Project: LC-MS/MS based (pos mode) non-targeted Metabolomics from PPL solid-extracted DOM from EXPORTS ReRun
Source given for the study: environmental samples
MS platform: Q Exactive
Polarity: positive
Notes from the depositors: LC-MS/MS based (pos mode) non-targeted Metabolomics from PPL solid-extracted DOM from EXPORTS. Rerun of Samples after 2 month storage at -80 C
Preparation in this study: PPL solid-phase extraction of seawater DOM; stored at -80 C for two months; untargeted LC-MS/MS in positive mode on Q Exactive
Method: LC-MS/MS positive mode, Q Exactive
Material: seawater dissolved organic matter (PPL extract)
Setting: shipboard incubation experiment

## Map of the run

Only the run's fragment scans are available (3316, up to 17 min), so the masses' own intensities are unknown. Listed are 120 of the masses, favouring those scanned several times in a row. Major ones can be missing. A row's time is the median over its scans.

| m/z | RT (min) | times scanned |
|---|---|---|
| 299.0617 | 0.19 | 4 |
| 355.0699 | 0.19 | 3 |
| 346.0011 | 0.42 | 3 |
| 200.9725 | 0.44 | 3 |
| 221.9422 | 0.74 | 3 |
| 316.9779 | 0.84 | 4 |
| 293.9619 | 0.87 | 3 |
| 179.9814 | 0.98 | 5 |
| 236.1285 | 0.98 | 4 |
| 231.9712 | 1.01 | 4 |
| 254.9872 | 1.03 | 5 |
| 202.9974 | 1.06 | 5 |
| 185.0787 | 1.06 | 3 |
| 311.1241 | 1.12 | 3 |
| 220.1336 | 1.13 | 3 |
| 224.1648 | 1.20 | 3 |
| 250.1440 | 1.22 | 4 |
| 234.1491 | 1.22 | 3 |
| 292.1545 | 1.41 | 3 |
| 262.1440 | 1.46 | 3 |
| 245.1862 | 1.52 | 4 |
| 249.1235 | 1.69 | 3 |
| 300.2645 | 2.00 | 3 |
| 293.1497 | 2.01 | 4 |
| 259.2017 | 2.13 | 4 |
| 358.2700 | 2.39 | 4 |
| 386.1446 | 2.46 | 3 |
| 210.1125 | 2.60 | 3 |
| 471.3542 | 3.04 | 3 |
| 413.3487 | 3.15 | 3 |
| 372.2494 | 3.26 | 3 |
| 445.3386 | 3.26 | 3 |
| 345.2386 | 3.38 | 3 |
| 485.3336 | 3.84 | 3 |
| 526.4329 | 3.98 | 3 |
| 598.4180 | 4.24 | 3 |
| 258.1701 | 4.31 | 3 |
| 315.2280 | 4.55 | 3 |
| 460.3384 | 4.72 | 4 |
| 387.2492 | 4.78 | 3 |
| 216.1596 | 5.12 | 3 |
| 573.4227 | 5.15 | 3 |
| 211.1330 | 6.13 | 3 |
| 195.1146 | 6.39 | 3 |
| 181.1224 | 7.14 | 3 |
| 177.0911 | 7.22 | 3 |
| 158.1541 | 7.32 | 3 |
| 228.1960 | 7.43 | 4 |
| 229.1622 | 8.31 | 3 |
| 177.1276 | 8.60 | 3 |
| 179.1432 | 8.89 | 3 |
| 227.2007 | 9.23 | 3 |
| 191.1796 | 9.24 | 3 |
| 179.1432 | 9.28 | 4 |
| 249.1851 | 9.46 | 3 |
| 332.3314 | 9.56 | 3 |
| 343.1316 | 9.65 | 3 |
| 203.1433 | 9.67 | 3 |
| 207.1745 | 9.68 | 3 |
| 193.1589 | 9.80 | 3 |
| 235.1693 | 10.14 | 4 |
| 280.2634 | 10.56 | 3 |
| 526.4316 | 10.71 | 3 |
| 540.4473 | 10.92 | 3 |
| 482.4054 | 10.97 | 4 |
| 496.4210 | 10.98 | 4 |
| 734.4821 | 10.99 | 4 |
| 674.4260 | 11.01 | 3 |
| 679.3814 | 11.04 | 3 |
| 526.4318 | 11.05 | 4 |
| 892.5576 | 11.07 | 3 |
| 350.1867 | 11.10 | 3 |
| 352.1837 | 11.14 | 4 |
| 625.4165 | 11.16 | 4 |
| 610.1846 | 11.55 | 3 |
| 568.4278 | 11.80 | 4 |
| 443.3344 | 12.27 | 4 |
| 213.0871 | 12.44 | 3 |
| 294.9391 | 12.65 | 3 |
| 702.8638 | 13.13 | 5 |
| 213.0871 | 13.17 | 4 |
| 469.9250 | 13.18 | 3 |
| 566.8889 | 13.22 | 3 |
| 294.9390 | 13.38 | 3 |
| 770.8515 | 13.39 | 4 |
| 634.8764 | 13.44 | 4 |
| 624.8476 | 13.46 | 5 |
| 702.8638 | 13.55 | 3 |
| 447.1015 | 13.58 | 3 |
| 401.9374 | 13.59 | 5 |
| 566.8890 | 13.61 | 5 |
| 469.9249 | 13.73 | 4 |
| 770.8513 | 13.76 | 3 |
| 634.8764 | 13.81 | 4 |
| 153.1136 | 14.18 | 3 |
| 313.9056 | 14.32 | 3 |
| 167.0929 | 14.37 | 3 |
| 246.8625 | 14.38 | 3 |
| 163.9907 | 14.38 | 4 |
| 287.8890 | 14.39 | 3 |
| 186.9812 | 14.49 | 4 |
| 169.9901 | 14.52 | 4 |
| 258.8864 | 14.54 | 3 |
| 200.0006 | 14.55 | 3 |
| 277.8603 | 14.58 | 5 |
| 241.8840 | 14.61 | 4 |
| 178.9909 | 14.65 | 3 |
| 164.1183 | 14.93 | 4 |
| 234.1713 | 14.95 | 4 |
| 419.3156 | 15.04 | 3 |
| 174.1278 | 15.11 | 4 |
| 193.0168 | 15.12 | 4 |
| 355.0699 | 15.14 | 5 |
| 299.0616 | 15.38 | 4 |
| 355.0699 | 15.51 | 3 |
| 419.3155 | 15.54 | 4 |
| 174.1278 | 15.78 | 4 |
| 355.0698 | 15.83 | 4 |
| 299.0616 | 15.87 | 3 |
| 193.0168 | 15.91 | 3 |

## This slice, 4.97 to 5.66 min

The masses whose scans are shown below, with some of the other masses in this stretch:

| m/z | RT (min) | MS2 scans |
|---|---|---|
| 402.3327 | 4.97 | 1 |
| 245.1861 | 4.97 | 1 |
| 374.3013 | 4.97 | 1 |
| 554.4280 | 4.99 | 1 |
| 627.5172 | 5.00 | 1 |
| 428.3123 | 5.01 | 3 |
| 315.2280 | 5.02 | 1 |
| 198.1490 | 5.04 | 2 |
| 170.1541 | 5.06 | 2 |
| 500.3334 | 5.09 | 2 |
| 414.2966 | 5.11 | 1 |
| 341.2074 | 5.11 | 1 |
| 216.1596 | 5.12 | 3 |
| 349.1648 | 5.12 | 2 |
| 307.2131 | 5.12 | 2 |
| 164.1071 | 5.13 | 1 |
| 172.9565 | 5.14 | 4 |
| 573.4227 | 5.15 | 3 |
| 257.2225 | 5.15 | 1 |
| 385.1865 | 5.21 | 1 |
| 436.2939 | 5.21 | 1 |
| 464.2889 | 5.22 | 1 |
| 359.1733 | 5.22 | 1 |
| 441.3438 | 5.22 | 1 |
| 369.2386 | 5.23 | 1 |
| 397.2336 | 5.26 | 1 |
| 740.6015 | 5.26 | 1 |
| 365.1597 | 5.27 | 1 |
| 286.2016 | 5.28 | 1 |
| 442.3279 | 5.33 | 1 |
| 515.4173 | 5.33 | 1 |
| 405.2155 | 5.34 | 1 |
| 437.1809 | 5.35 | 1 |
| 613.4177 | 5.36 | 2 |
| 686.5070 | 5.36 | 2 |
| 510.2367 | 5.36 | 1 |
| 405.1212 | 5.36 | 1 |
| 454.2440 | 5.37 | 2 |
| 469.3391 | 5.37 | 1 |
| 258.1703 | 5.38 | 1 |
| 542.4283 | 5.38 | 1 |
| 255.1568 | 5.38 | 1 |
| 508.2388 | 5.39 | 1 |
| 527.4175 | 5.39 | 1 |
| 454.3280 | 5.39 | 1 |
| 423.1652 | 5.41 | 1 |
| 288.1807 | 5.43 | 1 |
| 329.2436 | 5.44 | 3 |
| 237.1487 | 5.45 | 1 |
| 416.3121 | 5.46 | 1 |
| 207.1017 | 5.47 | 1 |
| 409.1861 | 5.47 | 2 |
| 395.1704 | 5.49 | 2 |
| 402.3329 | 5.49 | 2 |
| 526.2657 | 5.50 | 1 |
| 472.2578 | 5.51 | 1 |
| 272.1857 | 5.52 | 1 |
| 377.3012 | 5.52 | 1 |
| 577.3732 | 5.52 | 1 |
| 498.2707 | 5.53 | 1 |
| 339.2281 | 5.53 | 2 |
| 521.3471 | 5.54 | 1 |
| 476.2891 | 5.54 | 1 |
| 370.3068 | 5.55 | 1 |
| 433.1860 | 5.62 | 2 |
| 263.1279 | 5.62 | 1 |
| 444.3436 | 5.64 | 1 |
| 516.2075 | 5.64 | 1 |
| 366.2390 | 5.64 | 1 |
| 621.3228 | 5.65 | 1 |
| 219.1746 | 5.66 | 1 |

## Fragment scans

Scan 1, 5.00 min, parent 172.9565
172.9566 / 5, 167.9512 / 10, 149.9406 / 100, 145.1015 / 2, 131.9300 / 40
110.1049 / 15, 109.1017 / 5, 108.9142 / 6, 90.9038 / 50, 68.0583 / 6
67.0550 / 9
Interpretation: Likely inorganic or metal-containing ion. Estimated probability 0.80.

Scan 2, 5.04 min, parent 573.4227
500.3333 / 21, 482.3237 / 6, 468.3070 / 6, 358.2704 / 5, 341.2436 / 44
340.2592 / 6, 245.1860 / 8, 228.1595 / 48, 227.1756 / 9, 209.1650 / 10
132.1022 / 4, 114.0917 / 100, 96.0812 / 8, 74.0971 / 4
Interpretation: Ion C29H57N4O7+, likely [M+NH4]+ of C29H53N3O7; structure open. A better scan would help confirm this. Estimated probability 0.77.
Peak formulas, by exact mass: 74.0971: C4H12N+; 96.0812: C6H10N+; 114.0917: C6H12NO+; 132.1022: C6H14NO2+; 209.1650: C12H21N2O+; 227.1756: C12H23N2O2+; 228.1595: C12H22NO3+; 245.1860: C12H25N2O3+; 341.2436: C18H33N2O4+; 358.2704: C18H36N3O4+; 500.3333: C25H46N3O7+ (C4H11N lost)
Chance of each structure for C29H53N3O7 [M+NH4]+: COC(=O)CCCCCNC(=O)CCCCCNC(=O)CCCCCNC(=O)CCCCC(=O)OC(C)(C)C (in silico): 0.11; other: 0.89

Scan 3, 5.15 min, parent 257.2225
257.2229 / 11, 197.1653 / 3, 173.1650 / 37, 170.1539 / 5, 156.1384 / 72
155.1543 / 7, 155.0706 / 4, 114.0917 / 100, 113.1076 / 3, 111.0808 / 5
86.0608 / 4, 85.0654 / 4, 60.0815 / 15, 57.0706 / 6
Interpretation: Ion formula C14H29N2O2+; adduct and structure open. Estimated probability 0.99.
Peak formulas, by exact mass: 57.0706: C4H9+; 60.0815: C3H10N+ (C11H19NO2 lost); 85.0654: C5H9O+ (C9H20N2O lost); 111.0808: C7H11O+ (C7H18N2O lost); 114.0917: C6H12NO+ (C8H17NO lost); 155.1543: C9H19N2+ (C5H10O2 lost); 156.1384: C9H18NO+ (C5H11NO lost); 170.1539: C10H20NO+ (C4H9NO lost); 173.1650: C9H21N2O+ (C5H8O lost); 257.2229: precursor

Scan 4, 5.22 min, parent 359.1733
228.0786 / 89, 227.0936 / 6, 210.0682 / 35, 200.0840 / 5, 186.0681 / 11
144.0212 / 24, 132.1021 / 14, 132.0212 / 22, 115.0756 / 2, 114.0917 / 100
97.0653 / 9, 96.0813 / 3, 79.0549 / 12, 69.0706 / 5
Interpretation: Fragments with one fitting formula: 132.1021 C6H14NO2+, 114.0917 C6H12NO+, 97.0653 C6H9O+, 79.0549 C6H7+, 69.0706 C5H9+.

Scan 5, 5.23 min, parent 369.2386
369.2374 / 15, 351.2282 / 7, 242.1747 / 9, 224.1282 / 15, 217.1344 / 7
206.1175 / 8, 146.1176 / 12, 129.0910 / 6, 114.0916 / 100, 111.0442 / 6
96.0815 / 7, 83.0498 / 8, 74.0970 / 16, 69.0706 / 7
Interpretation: Ion C19H33N2O5+, likely [M+H]+ of C19H32N2O5; structure open. Estimated probability 0.84. Class: Fatty Acyls.
Peak formulas, by exact mass: 69.0706: C5H9+; 74.0970: C4H12N+; 83.0498: C5H7O+; 96.0815: C6H10N+; 111.0442: C6H7O2+; 114.0916: C6H12NO+; 129.0910: C7H13O2+; 146.1176: C7H16NO2+; 206.1175: C12H16NO2+ (C7H17NO3 lost); 224.1282: C12H18NO3+ (C7H15NO2 lost); 351.2282: C19H31N2O4+ (H2O lost); 369.2374: precursor

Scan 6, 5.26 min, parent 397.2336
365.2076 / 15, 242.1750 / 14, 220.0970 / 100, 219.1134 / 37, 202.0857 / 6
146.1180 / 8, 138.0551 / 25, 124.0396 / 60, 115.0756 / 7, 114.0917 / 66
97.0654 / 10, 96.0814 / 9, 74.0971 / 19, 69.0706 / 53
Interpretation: Ion C20H33N2O6+, likely [M+H]+ of C20H32N2O6; structure open. Estimated probability 0.79.
Peak formulas, by exact mass: 69.0706: C5H9+; 74.0971: C4H12N+; 96.0814: C6H10N+; 97.0654: C6H9O+; 114.0917: C6H12NO+; 115.0756: C6H11O2+; 124.0396: C6H6NO2+; 138.0551: C7H8NO2+; 146.1180: C7H16NO2+; 219.1134: C12H15N2O2+ (C8H18O4 lost); 220.0970: C12H14NO3+ (C8H19NO3 lost); 242.1750: C13H24NO3+ (C7H9NO3 lost); 365.2076: C19H29N2O5+ (CH4O lost)

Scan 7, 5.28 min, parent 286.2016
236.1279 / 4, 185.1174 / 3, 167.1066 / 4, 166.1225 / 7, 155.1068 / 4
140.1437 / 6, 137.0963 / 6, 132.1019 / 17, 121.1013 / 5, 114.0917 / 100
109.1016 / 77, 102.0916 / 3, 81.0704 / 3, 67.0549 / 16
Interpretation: Ion formula C15H28NO4+; adduct and structure open. Estimated probability 1.00.
Peak formulas, by exact mass: 67.0549: C5H7+; 109.1016: C8H13+ (C7H15NO4 lost); 114.0917: C6H12NO+ (C9H16O3 lost); 121.1013: C9H13+ (C6H15NO4 lost); 132.1019: C6H14NO2+ (C9H14O2 lost); 137.0963: C9H13O+ (C6H15NO3 lost); 140.1437: C9H18N+ (C6H10O4 lost); 155.1068: C9H15O2+ (C6H13NO2 lost); 166.1225: C10H16NO+ (C5H12O3 lost)

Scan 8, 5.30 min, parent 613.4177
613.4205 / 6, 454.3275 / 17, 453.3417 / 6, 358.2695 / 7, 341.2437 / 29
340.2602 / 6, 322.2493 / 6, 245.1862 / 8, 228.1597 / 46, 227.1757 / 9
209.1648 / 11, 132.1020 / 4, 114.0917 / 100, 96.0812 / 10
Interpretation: Ion C31H57N4O8+, likely [M+H]+ of C31H56N4O8; structure open. Estimated probability 0.92.
Peak formulas, by exact mass: 96.0812: C6H10N+; 114.0917: C6H12NO+; 132.1020: C6H14NO2+; 209.1648: C12H21N2O+; 227.1757: C12H23N2O2+; 228.1597: C12H22NO3+; 245.1862: C12H25N2O3+; 322.2493: C18H32N3O2+; 340.2602: C18H34N3O3+; 341.2437: C18H33N2O4+; 613.4205: precursor

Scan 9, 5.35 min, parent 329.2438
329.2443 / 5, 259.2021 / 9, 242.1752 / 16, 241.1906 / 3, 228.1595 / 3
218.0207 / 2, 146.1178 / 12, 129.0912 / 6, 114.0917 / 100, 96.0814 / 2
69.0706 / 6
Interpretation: Ion C17H33N2O4+, likely [M+H]+ of C17H32N2O4; structure open. Estimated probability 0.98. Class: Fatty Acyls.
Peak formulas, by exact mass: 69.0706: C5H9+; 114.0917: C6H12NO+; 129.0912: C7H13O2+; 146.1178: C7H16NO2+ (C10H17NO2 lost); 242.1752: C13H24NO3+ (C4H9NO lost); 259.2021: C13H27N2O3+ (C4H6O lost); 329.2443: precursor

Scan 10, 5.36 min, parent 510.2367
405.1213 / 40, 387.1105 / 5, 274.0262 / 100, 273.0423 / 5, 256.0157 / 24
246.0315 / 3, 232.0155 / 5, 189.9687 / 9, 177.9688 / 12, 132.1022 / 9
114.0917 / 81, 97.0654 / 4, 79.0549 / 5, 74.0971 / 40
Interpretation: Fragments with one fitting formula: 132.1022 C6H14NO2+, 114.0917 C6H12NO+, 74.0971 C4H12N+.

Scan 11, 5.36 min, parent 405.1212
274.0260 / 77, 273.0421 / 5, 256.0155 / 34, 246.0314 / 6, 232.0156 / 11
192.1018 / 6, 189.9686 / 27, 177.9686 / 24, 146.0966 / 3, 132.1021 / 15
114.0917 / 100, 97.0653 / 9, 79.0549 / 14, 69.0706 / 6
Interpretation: Fragments with one fitting formula: 132.1021 C6H14NO2+, 114.0917 C6H12NO+, 97.0653 C6H9O+, 79.0549 C6H7+, 69.0706 C5H9+.

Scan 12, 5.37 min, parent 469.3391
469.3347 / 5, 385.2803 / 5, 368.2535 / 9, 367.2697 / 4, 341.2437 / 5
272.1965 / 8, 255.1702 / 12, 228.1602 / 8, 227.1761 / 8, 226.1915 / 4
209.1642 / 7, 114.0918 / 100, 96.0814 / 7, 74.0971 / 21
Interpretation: Tentative formulas, best first: C24H45N4O5+ 0.11. Fragments with one fitting formula: 114.0918 C6H12NO+, 96.0814 C6H10N+, 74.0971 C4H12N+.

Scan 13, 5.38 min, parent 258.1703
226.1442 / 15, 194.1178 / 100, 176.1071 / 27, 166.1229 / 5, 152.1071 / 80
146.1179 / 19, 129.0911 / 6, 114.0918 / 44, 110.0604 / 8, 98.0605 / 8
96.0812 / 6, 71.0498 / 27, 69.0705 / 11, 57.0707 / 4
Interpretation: Ion C13H24NO4+, likely [M+H]+ of C13H23NO4; structure open. Estimated probability 0.85. Class: Fatty Acyls.
Peak formulas, by exact mass: 69.0705: C5H9+ (C8H15NO4 lost); 71.0498: C4H7O+ (C9H17NO3 lost); 96.0812: C6H10N+ (C7H14O4 lost); 98.0605: C5H8NO+ (C8H16O3 lost); 110.0604: C6H8NO+ (C7H16O3 lost); 114.0918: C6H12NO+ (C7H12O3 lost); 129.0911: C7H13O2+ (C6H11NO2 lost); 146.1179: C7H16NO2+ (C6H8O2 lost); 152.1071: C9H14NO+ (C4H10O3 lost); 166.1229: C10H16NO+ (C3H8O3 lost); 176.1071: C11H14NO+; 194.1178: C11H16NO2+; 226.1442: C12H20NO3+ (CH4O lost)

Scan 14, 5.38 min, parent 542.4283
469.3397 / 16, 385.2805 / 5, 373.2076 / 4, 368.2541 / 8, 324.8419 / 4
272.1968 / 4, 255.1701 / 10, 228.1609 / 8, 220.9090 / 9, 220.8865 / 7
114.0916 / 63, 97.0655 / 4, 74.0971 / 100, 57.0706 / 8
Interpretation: Fragments with one fitting formula: 114.0916 C6H12NO+, 74.0971 C4H12N+.

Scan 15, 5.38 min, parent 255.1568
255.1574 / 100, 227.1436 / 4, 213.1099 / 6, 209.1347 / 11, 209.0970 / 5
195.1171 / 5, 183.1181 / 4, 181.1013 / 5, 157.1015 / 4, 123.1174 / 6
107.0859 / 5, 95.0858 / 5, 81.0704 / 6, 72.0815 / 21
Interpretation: Ion formula probably C12H24NaO4+. Another ion of the same compound would help confirm this.

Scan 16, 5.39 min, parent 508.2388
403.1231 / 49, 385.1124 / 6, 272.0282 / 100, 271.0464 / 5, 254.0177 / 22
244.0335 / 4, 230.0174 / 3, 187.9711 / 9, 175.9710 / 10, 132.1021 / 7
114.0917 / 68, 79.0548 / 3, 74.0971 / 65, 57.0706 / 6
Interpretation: Fragments with one fitting formula: 132.1021 C6H14NO2+, 114.0917 C6H12NO+, 74.0971 C4H12N+.

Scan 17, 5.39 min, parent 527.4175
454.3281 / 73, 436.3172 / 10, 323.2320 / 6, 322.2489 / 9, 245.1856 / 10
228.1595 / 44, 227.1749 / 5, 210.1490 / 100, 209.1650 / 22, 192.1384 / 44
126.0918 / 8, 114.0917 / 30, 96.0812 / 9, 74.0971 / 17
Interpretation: Fragments with one fitting formula: 126.0918 C7H12NO+, 114.0917 C6H12NO+, 96.0812 C6H10N+, 74.0971 C4H12N+.

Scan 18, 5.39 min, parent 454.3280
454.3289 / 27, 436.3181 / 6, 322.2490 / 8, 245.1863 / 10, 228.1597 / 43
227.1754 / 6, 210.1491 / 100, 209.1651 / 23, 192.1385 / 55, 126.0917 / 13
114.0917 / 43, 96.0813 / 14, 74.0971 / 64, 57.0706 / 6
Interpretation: Ion formula C24H44N3O5+; adduct and structure open. Estimated probability 0.97.
Peak formulas, by exact mass: 57.0706: C4H9+; 74.0971: C4H12N+; 96.0813: C6H10N+; 114.0917: C6H12NO+; 126.0917: C7H12NO+; 192.1385: C12H18NO+; 209.1651: C12H21N2O+; 210.1491: C12H20NO2+; 227.1754: C12H23N2O2+; 228.1597: C12H22NO3+; 245.1863: C12H25N2O3+; 322.2490: C18H32N3O2+ (C6H12O3 lost); 436.3181: C24H42N3O4+ (H2O lost); 454.3289: precursor

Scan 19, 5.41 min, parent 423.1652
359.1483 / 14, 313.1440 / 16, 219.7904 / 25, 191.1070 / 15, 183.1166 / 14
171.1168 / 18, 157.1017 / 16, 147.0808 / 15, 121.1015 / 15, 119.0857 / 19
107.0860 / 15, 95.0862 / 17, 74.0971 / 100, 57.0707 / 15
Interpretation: Ion formula probably C21H27O9+. Estimated probability 0.88.
Peak formulas, by exact mass: 57.0707: C4H9+; 95.0862: C7H11+; 107.0860: C8H11+; 119.0857: C9H11+; 121.1015: C9H13+; 147.0808: C10H11O+; 157.1017: C12H13+; 171.1168: C13H15+; 183.1166: C14H15+; 191.1070: C12H15O2+; 313.1440: C19H21O4+ (C2H6O5 lost)

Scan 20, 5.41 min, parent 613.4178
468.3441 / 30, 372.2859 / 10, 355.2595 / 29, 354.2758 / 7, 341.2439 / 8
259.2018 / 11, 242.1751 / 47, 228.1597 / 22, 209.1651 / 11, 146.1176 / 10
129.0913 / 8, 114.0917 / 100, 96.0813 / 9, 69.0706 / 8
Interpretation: Ion C31H57N4O8+, likely [M+H]+ of C31H56N4O8; structure open. Estimated probability 0.97. Class: Fatty Acyls.
Peak formulas, by exact mass: 69.0706: C5H9+; 96.0813: C6H10N+; 114.0917: C6H12NO+; 129.0913: C7H13O2+; 146.1176: C7H16NO2+; 209.1651: C12H21N2O+; 228.1597: C12H22NO3+; 242.1751: C13H24NO3+; 259.2018: C13H27N2O3+; 341.2439: C18H33N2O4+; 354.2758: C19H36N3O3+; 355.2595: C19H35N2O4+; 372.2859: C19H38N3O4+; 468.3441: C25H46N3O5+ (C6H11NO3 lost)

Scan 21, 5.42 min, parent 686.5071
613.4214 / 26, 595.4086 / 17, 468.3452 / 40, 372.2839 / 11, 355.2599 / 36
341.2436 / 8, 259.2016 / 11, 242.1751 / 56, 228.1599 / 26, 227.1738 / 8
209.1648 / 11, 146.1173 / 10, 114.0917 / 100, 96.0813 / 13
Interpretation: Ion C35H68N5O8+, likely [M+NH4]+ of C35H64N4O8; structure open. Estimated probability 0.75.
Peak formulas, by exact mass: 96.0813: C6H10N+; 114.0917: C6H12NO+; 146.1173: C7H16NO2+; 209.1648: C12H21N2O+; 228.1599: C12H22NO3+; 242.1751: C13H24NO3+; 259.2016: C13H27N2O3+; 355.2599: C19H35N2O4+; 468.3452: C25H46N3O5+; 595.4086: C33H57NO8+•

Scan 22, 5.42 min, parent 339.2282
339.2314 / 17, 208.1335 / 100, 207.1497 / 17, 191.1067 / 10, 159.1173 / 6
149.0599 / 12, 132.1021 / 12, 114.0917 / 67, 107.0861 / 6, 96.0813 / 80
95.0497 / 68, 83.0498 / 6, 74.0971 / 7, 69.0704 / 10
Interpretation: Ion C18H31N2O4+, likely [M+H]+ of C18H30N2O4; structure open. Estimated probability 0.89.
Peak formulas, by exact mass: 69.0704: C5H9+; 74.0971: C4H12N+; 83.0498: C5H7O+; 95.0497: C6H7O+; 96.0813: C6H10N+; 107.0861: C8H11+; 114.0917: C6H12NO+; 132.1021: C6H14NO2+; 149.0599: C9H9O2+ (C9H22N2O2 lost); 159.1173: C12H15+ (C6H16N2O4 lost); 191.1067: C12H15O2+ (C6H16N2O2 lost); 207.1497: C12H19N2O+ (C6H12O3 lost); 208.1335: C12H18NO2+ (C6H13NO2 lost); 339.2314: precursor

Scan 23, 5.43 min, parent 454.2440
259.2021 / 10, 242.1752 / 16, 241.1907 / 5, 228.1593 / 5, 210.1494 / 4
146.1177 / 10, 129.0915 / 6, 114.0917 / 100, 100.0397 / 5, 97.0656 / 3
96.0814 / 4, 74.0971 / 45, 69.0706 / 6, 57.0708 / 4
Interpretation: Fragments with one fitting formula: 146.1177 C7H16NO2+, 129.0915 C7H13O2+, 114.0917 C6H12NO+, 74.0971 C4H12N+, 69.0706 C5H9+.

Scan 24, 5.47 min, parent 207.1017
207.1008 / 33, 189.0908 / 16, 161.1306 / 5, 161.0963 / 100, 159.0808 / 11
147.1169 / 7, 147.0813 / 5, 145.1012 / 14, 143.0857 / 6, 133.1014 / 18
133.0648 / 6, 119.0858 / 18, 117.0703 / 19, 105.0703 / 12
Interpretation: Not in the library, but it fragments like a known compound (CC(C(=O)O)=C1CCC2(C)CCC(=O)C(C)C2C1=O) offset by -58.0419 = -C3H6O. Ion C12H15O3+, neutral C12H14O3. Treat the relationship as a lead only.
Peak formulas, by exact mass: 105.0703: C8H9+ (C4H6O3 lost); 117.0703: C9H9+ (C3H6O3 lost); 119.0858: C9H11+ (C3H4O3 lost); 133.0648: C9H9O+ (C3H6O2 lost); 133.1014: C10H13+ (C2H2O3 lost); 143.0857: C11H11+ (CH2O2 + H2O lost); 145.1012: C11H13+ (CH2O3 lost); 147.0813: C10H11O+ (C2H4O2 lost); 159.0808: C11H11O+ (CH4O2 lost); 161.0963: C11H13O+ (CH2O2 lost); 189.0908: C12H13O2+ (H2O lost); 207.1008: precursor

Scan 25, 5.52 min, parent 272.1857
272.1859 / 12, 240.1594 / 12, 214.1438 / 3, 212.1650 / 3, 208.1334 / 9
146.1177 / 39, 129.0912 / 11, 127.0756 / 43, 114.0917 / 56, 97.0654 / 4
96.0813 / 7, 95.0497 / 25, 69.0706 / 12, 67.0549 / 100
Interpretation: Ion formula C14H26NO4+; adduct and structure open. Estimated probability 1.00. Class: Fatty Acyls.
Peak formulas, by exact mass: 67.0549: C5H7+; 69.0706: C5H9+; 95.0497: C6H7O+ (C8H19NO3 lost); 96.0813: C6H10N+ (C8H16O4 lost); 97.0654: C6H9O+ (C8H17NO3 lost); 114.0917: C6H12NO+ (C8H14O3 lost); 127.0756: C7H11O2+ (C7H15NO2 lost); 129.0912: C7H13O2+ (C7H13NO2 lost); 146.1177: C7H16NO2+ (C7H10O2 lost); 208.1334: C12H18NO2+; 240.1594: C13H22NO3+ (CH4O lost); 272.1859: precursor

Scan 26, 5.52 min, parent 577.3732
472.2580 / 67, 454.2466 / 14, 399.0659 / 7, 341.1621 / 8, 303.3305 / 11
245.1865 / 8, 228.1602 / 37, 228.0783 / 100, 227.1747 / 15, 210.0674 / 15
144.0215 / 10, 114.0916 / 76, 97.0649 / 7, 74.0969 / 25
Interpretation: Fragments with one fitting formula: 114.0916 C6H12NO+, 97.0649 C6H9O+, 74.0969 C4H12N+.

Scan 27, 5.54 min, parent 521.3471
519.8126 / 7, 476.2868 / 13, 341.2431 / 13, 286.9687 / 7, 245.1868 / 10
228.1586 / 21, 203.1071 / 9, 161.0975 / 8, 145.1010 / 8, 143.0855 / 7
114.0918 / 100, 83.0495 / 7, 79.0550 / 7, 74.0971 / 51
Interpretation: Fragments with one fitting formula: 143.0855 C11H11+, 114.0918 C6H12NO+, 83.0495 C5H7O+, 79.0550 C6H7+, 74.0971 C4H12N+.

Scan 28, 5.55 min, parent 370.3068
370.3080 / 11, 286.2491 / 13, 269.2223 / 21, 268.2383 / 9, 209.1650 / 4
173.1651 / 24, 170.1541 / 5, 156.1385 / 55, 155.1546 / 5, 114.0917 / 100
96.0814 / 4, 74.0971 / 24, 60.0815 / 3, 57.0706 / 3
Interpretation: Ion C20H40N3O3+, likely [M+H]+ of C20H39N3O3; structure open. Estimated probability 0.97. Class: Fatty Acyls.
Peak formulas, by exact mass: 74.0971: C4H12N+; 96.0814: C6H10N+; 114.0917: C6H12NO+; 155.1546: C9H19N2+; 156.1385: C9H18NO+; 170.1541: C10H20NO+; 173.1651: C9H21N2O+ (C11H19NO2 lost); 209.1650: C12H21N2O+ (C8H19NO2 lost); 268.2383: C15H30N3O+ (C5H10O2 lost); 269.2223: C15H29N2O2+ (C5H11NO lost); 286.2491: C15H32N3O2+ (C5H8O lost); 370.3080: precursor

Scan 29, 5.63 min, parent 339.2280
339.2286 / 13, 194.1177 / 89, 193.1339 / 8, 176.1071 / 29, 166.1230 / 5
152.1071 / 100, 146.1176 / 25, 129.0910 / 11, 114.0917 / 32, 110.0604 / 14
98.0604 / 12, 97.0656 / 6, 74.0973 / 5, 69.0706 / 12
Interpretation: Ion formula C18H31N2O4+; adduct and structure open. Estimated probability 0.99. Class: Fatty Acyls.
Peak formulas, by exact mass: 69.0706: C5H9+; 74.0973: C4H12N+; 97.0656: C6H9O+; 98.0604: C5H8NO+; 110.0604: C6H8NO+; 114.0917: C6H12NO+; 129.0910: C7H13O2+; 146.1176: C7H16NO2+ (C11H15NO2 lost); 152.1071: C9H14NO+ (C9H17NO3 lost); 166.1230: C10H16NO+ (C8H15NO3 lost); 176.1071: C11H14NO+ (C7H17NO3 lost); 193.1339: C11H17N2O+ (C7H14O3 lost); 194.1177: C11H16NO2+ (C7H15NO2 lost); 339.2286: precursor

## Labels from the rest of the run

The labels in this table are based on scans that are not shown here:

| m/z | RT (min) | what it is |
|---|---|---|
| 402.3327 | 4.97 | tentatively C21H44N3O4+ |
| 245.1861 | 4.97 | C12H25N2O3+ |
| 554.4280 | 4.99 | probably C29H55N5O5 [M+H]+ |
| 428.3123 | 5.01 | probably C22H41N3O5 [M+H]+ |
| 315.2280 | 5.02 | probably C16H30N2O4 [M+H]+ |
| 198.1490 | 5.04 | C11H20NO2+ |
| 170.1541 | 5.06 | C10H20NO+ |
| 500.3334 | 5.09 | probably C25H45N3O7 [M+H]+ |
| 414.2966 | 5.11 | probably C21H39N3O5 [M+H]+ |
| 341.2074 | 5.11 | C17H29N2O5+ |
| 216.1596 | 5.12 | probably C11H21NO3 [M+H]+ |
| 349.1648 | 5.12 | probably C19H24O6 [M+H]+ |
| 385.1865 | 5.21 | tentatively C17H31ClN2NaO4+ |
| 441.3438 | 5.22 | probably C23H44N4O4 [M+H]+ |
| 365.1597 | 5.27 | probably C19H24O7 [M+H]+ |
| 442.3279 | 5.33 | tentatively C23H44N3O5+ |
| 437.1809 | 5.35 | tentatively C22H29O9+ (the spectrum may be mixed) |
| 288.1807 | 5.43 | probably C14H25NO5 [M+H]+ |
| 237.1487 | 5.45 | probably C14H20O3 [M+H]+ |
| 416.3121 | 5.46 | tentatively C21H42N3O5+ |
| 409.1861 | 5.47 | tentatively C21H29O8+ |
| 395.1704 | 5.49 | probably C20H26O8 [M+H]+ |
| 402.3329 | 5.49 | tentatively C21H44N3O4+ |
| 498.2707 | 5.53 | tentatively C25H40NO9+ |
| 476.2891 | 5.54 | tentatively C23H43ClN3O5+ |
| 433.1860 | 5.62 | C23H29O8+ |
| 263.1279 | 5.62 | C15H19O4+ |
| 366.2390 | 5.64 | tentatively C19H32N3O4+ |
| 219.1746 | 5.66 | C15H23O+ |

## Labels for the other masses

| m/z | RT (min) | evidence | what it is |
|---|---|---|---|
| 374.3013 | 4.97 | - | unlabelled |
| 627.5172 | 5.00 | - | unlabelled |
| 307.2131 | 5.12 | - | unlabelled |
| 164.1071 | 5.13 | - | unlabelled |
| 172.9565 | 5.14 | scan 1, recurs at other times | probably an inorganic or metal-containing ion (perhaps background, or a peak's tail) |
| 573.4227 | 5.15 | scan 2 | probably C29H53N3O7 [M+NH4]+ |
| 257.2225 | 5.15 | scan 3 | C14H29N2O2+ |
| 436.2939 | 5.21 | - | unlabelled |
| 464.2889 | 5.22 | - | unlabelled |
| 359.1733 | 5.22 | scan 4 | unlabelled |
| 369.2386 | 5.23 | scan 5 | probably C19H32N2O5 [M+H]+ |
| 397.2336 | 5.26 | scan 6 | probably C20H32N2O6 [M+H]+ |
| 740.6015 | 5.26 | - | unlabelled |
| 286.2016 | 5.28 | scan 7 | C15H28NO4+ |
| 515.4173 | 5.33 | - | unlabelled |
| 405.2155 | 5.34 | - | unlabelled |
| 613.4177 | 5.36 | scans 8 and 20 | probably C31H56N4O8 [M+H]+ |
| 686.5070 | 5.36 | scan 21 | probably C35H64N4O8 [M+NH4]+ |
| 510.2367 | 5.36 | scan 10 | unlabelled |
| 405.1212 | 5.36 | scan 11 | unlabelled |
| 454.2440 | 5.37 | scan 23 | unlabelled |
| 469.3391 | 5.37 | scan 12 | unlabelled |
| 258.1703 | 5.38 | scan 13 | probably C13H23NO4 [M+H]+ |
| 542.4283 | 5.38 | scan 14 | unlabelled |
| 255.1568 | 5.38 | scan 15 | tentatively C12H24NaO4+ |
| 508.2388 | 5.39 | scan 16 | unlabelled |
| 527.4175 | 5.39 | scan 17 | unlabelled |
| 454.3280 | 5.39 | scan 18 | C24H44N3O5+ |
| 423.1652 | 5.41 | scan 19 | tentatively C21H27O9+ |
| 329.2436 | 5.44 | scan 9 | probably C17H32N2O4 [M+H]+ |
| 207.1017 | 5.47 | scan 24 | C12H15O3+ |
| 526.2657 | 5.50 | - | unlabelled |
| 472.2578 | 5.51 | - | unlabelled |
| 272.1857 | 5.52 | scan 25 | C14H26NO4+ |
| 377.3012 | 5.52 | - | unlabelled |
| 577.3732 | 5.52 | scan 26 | unlabelled |
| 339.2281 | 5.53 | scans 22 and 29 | probably C18H30N2O4 [M+H]+ |
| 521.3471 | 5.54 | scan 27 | unlabelled |
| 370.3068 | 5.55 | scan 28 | probably C20H39N3O3 [M+H]+ |
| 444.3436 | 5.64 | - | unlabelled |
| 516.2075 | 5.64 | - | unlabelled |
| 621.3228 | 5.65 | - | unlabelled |